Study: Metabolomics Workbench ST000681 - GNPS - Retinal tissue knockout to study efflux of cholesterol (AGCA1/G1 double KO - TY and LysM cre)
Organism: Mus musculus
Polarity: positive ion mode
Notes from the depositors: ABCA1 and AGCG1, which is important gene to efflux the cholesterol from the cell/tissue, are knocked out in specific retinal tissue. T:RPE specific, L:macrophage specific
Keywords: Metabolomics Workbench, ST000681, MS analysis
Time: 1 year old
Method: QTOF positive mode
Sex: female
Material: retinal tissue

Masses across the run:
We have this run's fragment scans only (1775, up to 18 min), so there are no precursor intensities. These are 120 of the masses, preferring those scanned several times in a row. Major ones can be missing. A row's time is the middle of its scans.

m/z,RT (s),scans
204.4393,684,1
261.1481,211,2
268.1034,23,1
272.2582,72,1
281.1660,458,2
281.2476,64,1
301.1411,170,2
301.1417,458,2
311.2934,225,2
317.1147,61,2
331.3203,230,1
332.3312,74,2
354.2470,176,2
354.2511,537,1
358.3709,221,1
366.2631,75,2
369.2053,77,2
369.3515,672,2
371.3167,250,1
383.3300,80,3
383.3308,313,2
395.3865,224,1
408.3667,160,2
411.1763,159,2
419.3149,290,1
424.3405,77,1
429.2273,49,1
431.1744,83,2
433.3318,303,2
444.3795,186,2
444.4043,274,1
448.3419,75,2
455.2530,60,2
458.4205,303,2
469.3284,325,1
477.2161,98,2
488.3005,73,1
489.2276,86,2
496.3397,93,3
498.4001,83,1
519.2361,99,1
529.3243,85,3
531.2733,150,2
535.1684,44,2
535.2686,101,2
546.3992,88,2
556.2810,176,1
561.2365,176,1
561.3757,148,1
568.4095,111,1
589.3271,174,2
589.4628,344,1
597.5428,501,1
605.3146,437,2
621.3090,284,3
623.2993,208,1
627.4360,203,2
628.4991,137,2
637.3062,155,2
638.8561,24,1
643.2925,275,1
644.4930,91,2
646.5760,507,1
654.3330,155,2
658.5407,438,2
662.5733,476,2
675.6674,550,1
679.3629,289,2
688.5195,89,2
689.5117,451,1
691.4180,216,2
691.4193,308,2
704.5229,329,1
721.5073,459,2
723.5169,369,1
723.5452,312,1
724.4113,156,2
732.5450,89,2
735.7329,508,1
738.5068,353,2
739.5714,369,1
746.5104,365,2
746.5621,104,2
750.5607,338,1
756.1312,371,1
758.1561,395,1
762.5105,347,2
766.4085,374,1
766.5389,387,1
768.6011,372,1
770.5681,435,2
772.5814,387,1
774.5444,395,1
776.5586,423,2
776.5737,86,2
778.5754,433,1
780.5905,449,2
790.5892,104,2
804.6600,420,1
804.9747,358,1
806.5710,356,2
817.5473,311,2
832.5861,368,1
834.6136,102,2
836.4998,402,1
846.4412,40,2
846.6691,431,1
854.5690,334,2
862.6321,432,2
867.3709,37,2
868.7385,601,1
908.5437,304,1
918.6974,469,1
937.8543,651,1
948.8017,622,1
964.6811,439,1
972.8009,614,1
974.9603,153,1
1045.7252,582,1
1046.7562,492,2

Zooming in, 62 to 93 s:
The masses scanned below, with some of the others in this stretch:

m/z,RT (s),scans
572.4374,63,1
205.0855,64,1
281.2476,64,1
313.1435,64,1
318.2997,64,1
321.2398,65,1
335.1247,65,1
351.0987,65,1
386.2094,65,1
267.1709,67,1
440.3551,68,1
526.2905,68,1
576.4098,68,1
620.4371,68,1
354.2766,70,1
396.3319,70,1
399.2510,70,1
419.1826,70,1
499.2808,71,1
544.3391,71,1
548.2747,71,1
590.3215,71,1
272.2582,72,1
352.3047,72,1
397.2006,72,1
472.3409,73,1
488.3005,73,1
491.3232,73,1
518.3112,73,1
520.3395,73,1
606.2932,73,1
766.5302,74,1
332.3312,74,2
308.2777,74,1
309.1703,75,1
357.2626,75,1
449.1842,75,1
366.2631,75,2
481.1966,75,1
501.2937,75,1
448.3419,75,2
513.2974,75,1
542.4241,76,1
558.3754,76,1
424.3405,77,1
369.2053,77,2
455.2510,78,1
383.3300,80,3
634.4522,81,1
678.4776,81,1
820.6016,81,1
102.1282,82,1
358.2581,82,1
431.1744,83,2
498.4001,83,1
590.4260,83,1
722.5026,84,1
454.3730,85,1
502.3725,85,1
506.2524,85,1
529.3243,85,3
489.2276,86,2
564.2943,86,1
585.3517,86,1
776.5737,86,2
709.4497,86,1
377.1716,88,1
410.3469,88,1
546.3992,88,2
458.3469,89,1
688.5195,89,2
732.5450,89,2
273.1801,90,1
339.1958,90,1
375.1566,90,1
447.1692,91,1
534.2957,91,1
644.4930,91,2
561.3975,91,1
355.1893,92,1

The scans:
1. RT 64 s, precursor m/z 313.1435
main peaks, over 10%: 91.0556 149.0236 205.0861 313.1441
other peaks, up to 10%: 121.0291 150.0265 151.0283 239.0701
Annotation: Likely Benzyl butyl phthalate, CCCCOC(=O)c1ccccc1C(=O)OCc1ccccc1 or a close isomer (C19H20O4, [M+H]+). Class: Benzene and substituted derivatives.
Ranked candidates for C19H20O4 [M+H]+: Benzyl butyl phthalate, CCCCOC(=O)c1ccccc1C(=O)OCc1ccccc1: 45%; something else: 55%
Fragment ions: 313.1441 = precursor; 205.0861 = C12H13O3+ (C7H8O lost); 149.0236 = C8H5O3+ (C11H16O lost); 91.0556 = C7H7+

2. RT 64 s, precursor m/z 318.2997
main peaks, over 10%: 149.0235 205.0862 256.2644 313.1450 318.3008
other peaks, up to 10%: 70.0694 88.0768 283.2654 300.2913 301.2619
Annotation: Ion formula C18H40NO3+; adduct and structure open.

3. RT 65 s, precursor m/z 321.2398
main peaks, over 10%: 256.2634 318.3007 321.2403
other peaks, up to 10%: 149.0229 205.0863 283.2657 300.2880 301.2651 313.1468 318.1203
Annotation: Ion formula C18H34NaO3+; adduct and structure open. Another ion of the same compound would help confirm this. Some main peaks are unassigned, so the spectrum may be mixed.

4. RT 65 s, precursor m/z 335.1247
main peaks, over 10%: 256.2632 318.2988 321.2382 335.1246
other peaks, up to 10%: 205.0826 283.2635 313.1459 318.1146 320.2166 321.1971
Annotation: Ion formula C19H20NaO4+; adduct and structure open. Another ion of the same compound would help confirm this.

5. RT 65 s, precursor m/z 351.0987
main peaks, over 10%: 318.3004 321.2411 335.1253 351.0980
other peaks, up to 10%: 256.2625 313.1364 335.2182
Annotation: Ion formula C19H20KO4+; adduct and structure open. Another ion of the same compound would help confirm this. Some main peaks are unassigned, so the spectrum may be mixed.

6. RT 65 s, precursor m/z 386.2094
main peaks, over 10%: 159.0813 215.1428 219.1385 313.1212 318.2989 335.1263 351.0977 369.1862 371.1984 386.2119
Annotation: No confident formula. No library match.

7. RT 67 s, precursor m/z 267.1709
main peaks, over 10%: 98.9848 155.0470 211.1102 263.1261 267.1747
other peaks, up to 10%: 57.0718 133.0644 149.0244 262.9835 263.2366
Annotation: [M+H]+ of C12H27O4P, probably Tributyl phosphate, CCCCOP(=O)(OCCCC)OCCCC.
Ranked candidates for C12H27O4P [M+H]+: Tributyl phosphate, CCCCOP(=O)(OCCCC)OCCCC: 89%; something else: 11%
Fragment ions: 267.1747 = precursor; 211.1102 = C8H20O4P+ (piece *OP(=O)(OCCCC)OCCCC); 155.0470 = C4H12O4P+ (C8H16 lost); 98.9848 = H4O4P+ (C12H24 lost)

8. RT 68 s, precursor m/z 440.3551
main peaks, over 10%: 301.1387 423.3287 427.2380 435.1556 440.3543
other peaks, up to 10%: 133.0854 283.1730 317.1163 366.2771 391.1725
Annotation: Tentative composition C22H50NO7+. A better scan would help confirm this. Some main peaks are unassigned, so the spectrum may be mixed.

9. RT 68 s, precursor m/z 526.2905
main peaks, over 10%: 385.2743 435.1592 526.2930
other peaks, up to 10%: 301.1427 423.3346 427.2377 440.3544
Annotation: Fragments are those of a lysophosphatidylethanolamine. Mass fits LPE 22:6, C27H44NO7P, as [M+H]+. Double-bond position and branching are not determined.
Fragment ions: 526.2930 = precursor; 385.2743 = C25H37O3+ (C2H8NO4P lost)

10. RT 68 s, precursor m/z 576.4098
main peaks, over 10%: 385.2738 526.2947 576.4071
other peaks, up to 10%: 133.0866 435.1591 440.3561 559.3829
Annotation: Tentative composition C30H58NO9+. The call may need more than this one scan. Some main peaks are unassigned, so the spectrum may be mixed.

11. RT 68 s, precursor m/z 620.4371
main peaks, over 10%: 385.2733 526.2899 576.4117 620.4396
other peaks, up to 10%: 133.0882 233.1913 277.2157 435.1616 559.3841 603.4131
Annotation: Tentative composition C32H62NO10+. The call may need more than this one scan. Some main peaks are unassigned, so the spectrum may be mixed.

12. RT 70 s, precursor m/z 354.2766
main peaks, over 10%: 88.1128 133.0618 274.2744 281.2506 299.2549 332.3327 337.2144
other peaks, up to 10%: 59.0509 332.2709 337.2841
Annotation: Fragments with one fitting formula: 88.1128 C5H14N+. No confident formula. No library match.

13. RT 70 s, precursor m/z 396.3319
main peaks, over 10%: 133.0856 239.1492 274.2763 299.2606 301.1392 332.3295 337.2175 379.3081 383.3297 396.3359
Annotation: Tentative composition C20H46NO6+. The call may need more than this one scan. Some main peaks are unassigned, so the spectrum may be mixed.

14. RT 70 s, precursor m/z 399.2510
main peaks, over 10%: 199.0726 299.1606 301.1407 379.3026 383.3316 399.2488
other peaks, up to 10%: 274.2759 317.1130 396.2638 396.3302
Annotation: [M+H]+ of C18H39O7P; best candidate, uncertain: Tri(butoxyethyl)phosphate, CCCCOCCOP(=O)(OCCOCCCC)OCCOCCCC.
Ranked candidates for C18H39O7P [M+H]+: Tri(butoxyethyl)phosphate, CCCCOCCOP(=O)(OCCOCCCC)OCCOCCCC: 68%; tris[1-(2-methylpropoxy)ethyl] phosphate, CC(C)COC(C)OP(=O)(OC(C)OCC(C)C)OC(C)OCC(C)C: 6%; something else: 26%
Fragment ions: 399.2488 = precursor; 301.1407 = C11H26O7P+ (C7H14 lost); 299.1606 = C12H28O6P+ (C6H12O lost); 199.0726 = C6H16O5P+

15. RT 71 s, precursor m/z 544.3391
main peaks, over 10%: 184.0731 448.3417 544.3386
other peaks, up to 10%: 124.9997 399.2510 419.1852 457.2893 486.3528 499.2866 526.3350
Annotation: Ion C28H51NO7P+, likely [M+H]+ of C28H50NO7P; structure open.
Fragment ions: 544.3386 = precursor; 499.2866 = C26H44O7P+ (C2H7N lost); 448.3417 = C27H46NO4+ (CH5O3P lost); 399.2510 = C18H40O7P+ (C10H11N lost); 184.0731 = C5H15NO4P+

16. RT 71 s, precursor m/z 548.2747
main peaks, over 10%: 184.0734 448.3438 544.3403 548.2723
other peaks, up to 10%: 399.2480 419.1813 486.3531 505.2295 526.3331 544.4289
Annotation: Elutes with scan 9, and together they fit one molecule, C27H44NO7P, as [M+H]+ there and [M+Na]+ here. That would make the ion C27H44NNaO7P+.

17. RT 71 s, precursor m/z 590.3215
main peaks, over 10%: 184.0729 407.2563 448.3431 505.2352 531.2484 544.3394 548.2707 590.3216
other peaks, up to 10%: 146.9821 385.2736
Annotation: Tentative composition C30H50NNaO7P+. Class: Glycerophospholipids.
Fragment ions: 590.3216 = precursor; 531.2484 = C27H41NaO7P+ (C3H9N lost); 505.2352 = C25H39NaO7P+ (C5H11N lost); 146.9821 = C2H5NaO4P+

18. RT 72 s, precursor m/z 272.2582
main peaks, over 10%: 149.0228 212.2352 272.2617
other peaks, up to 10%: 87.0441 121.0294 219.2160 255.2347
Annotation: Tentative composition C16H34NO2+. A better scan would help confirm this. Some main peaks are unassigned, so the spectrum may be mixed.

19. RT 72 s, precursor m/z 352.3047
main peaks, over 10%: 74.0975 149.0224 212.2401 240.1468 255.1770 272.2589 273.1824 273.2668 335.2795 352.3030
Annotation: Neutral losses: NH3 to 335.2795. Fragments with one fitting formula: 74.0975 C4H12N+. No confident formula. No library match.

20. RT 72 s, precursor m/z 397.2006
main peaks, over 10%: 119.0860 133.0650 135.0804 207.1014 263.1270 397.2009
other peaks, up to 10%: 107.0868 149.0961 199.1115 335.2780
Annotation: Tentative composition C24H29O5+.
Ranked candidates for C24H30O6 [M+H-H2O]+: Dimethyldibenzylidene sorbitol, Cc1ccc(C2OC3COC(c4ccc(C)c(C)c4)OC3C(C(O)CO)O2)cc1C: 10%; Cc1cc(C)cc(C2OC3COC(c4cc(C)cc(C)c4)OC3C(C(O)CO)O2)c1: 3%; something else: 87%
Fragment ions: 397.2009 = precursor; 263.1270 = C15H19O4+ (C9H10O lost); 207.1014 = C12H15O3+ (C12H14O2 lost); 199.1115 = C14H15O+ (C10H14O4 lost); 149.0961 = C10H13O+; 135.0804 = C9H11O+; 133.0650 = C9H9O+; 119.0860 = C9H11+; 107.0868 = C8H11+

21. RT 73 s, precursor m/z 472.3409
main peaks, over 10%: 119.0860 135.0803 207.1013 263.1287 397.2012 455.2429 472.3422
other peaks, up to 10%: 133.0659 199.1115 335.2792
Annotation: Ion formula C22H51NO7P+; adduct and structure open. May be an in-source fragment. Some main peaks are unassigned, so the spectrum may be mixed.

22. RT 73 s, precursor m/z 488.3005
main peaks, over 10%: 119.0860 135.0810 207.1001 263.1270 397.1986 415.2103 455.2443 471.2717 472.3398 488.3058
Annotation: Tentative composition C28H42NO6+. Some main peaks are unassigned, so the spectrum may be mixed.

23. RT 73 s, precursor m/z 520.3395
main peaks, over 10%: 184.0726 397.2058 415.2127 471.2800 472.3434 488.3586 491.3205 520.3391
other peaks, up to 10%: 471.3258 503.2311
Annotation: Ion formula C26H51NO7P+; adduct and structure open.

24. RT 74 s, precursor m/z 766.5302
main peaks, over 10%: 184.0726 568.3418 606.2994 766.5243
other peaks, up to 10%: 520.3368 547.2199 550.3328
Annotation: Tentative composition C39H76NO13+. A better scan would help confirm this.

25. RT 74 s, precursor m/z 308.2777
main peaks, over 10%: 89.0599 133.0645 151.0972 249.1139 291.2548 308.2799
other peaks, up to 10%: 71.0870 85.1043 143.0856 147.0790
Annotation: Fragments with one fitting formula: 89.0599 C4H9O2+. No confident formula. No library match.

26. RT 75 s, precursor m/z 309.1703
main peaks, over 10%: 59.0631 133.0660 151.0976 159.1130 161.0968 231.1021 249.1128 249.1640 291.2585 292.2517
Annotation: Tentative composition C17H25O5+. The call may need more than this one scan.
Fragment ions: 249.1128 = C14H17O4+ (C3H8O lost); 231.1021 = C14H15O3+; 161.0968 = C11H13O+ (C6H12O4 lost); 151.0976 = C6H15O4+ (C11H10O lost); 133.0660 = C9H9O+ (C8H16O4 lost)

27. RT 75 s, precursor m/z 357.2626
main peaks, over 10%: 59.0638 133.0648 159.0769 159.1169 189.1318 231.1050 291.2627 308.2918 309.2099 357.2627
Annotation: Fragments with one fitting formula: 159.1169 C12H15+. No confident formula. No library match.

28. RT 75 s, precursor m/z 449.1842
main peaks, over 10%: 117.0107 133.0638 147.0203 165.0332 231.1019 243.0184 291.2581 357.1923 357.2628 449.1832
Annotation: No confident formula. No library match.

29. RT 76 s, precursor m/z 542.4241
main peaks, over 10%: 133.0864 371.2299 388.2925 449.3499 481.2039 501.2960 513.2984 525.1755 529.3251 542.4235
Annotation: No confident formula. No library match.

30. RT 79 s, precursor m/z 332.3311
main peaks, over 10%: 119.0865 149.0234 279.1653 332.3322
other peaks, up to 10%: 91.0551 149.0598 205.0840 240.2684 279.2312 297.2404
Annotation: Ion formula C23H42N+; adduct and structure open. A better scan would help confirm this.

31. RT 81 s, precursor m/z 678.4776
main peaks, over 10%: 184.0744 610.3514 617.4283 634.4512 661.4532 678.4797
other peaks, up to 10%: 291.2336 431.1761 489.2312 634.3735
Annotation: Tentative composition C35H68NO11+.
Fragment ions: 678.4797 = precursor; 661.4532 = C35H65O11+ (NH3 lost); 634.4512 = C33H64NO10+ (C2H4O lost); 617.4283 = C33H61O10+ (C2H7NO lost); 291.2336 = C19H31O2+

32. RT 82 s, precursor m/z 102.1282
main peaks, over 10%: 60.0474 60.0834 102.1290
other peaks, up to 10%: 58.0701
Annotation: Tentative composition C6H16N+. Some main peaks are unassigned, so the spectrum may be mixed.

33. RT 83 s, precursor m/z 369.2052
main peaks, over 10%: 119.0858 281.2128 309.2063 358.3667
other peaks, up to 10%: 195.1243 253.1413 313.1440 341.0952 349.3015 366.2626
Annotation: Tentative composition C23H29O4+. A better scan would help confirm this. Some main peaks are unassigned, so the spectrum may be mixed.

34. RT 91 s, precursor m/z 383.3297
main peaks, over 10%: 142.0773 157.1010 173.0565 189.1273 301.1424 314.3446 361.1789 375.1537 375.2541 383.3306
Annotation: Fragments with one fitting formula: 157.1010 C12H13+. No confident formula. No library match.

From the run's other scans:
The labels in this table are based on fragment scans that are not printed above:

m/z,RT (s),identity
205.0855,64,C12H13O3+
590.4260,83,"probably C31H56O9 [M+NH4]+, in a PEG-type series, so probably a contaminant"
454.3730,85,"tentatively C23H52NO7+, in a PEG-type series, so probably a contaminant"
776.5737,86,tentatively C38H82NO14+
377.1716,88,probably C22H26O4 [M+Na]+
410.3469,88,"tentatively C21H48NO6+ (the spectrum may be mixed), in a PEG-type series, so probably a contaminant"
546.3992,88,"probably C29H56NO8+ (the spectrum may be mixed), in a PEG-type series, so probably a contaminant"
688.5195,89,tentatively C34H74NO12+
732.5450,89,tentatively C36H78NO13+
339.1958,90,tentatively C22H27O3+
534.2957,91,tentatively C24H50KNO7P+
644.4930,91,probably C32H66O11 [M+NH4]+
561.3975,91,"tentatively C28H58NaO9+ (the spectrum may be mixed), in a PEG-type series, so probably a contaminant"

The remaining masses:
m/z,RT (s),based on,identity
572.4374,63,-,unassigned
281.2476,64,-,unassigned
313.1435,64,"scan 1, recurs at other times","likely Benzyl butyl phthalate or an isomer, C19H20O4 [M+H]+, usually a lab contaminant (perhaps background, or a peak's tail)"
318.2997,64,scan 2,probably C18H40NO3+
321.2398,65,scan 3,probably C18H34NaO3+ (the spectrum may be mixed)
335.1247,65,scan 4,probably C19H20NaO4+
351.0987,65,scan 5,probably C19H20KO4+ (the spectrum may be mixed)
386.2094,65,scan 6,unassigned
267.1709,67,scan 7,"likely Tributyl phosphate, C12H27O4P [M+H]+, usually a lab contaminant"
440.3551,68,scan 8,tentatively C22H50NO7+ (the spectrum may be mixed)
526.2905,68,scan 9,"LPE 22:6, C27H44NO7P [M+H]+"
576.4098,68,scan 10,tentatively C30H58NO9+ (the spectrum may be mixed)
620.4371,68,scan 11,tentatively C32H62NO10+ (the spectrum may be mixed)
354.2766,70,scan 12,unassigned
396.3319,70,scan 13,tentatively C20H46NO6+ (the spectrum may be mixed)
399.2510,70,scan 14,"tentatively Tri(butoxyethyl)phosphate, C18H39O7P [M+H]+, usually a lab contaminant"
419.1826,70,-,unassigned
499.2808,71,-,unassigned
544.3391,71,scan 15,probably C28H50NO7P [M+H]+
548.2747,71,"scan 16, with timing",probably [M+Na]+ of the molecule that gives 526.2905 (LPE 22:6)
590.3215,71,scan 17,tentatively C30H50NNaO7P+
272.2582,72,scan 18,tentatively C16H34NO2+ (the spectrum may be mixed)
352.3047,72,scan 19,unassigned
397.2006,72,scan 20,tentatively C24H29O5+
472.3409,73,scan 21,probably C22H51NO7P+ (the spectrum may be mixed)
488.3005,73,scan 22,tentatively C28H42NO6+ (the spectrum may be mixed)
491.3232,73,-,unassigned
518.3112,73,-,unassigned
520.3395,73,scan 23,probably C26H51NO7P+
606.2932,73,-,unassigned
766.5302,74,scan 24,"tentatively C39H76NO13+, in a PEG-type series, so probably a contaminant"
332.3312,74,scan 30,probably C23H42N+
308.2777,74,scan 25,unassigned
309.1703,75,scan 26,tentatively C17H25O5+
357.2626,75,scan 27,unassigned
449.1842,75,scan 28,unassigned
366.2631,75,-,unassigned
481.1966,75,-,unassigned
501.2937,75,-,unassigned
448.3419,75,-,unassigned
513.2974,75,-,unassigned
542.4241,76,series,"likely an ethoxylated polymer, one of a series with steps of C2H4O"
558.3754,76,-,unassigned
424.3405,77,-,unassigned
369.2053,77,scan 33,tentatively C23H29O4+ (the spectrum may be mixed)
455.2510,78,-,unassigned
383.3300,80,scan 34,unassigned
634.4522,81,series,"likely an ethoxylated polymer, one of a series with steps of C2H4O"
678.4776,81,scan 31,"tentatively C35H68NO11+, in a PEG-type series, so probably a contaminant"
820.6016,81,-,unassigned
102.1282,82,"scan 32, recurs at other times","tentatively C6H16N+ (the spectrum may be mixed) (perhaps background, or a peak's tail)"
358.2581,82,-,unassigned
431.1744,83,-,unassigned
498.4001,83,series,"likely an ethoxylated polymer, one of a series with steps of C2H4O"
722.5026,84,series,"likely an ethoxylated polymer, one of a series with steps of C2H4O"
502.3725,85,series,"likely an ethoxylated polymer, one of a series with steps of C2H4O"
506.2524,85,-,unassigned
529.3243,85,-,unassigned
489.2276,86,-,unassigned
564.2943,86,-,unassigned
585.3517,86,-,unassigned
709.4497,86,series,"likely an ethoxylated polymer, one of a series with steps of C2H4O"
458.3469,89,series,"likely an ethoxylated polymer, one of a series with steps of C2H4O"
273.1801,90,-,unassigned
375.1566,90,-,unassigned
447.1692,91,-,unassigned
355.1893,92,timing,probably [M+H]+ of the molecule that gives 377.1716 (C22H26O4)

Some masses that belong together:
- At 68 s, 2 masses probably come from one molecule, LPE 22:6 (C27H44NO7P): 526.2905 [M+H]+ and 548.2747 [M+Na]+.
- At 88 s, 2 masses probably come from one molecule, C22H26O4: 377.1716 [M+Na]+ and 355.1893 [M+H]+.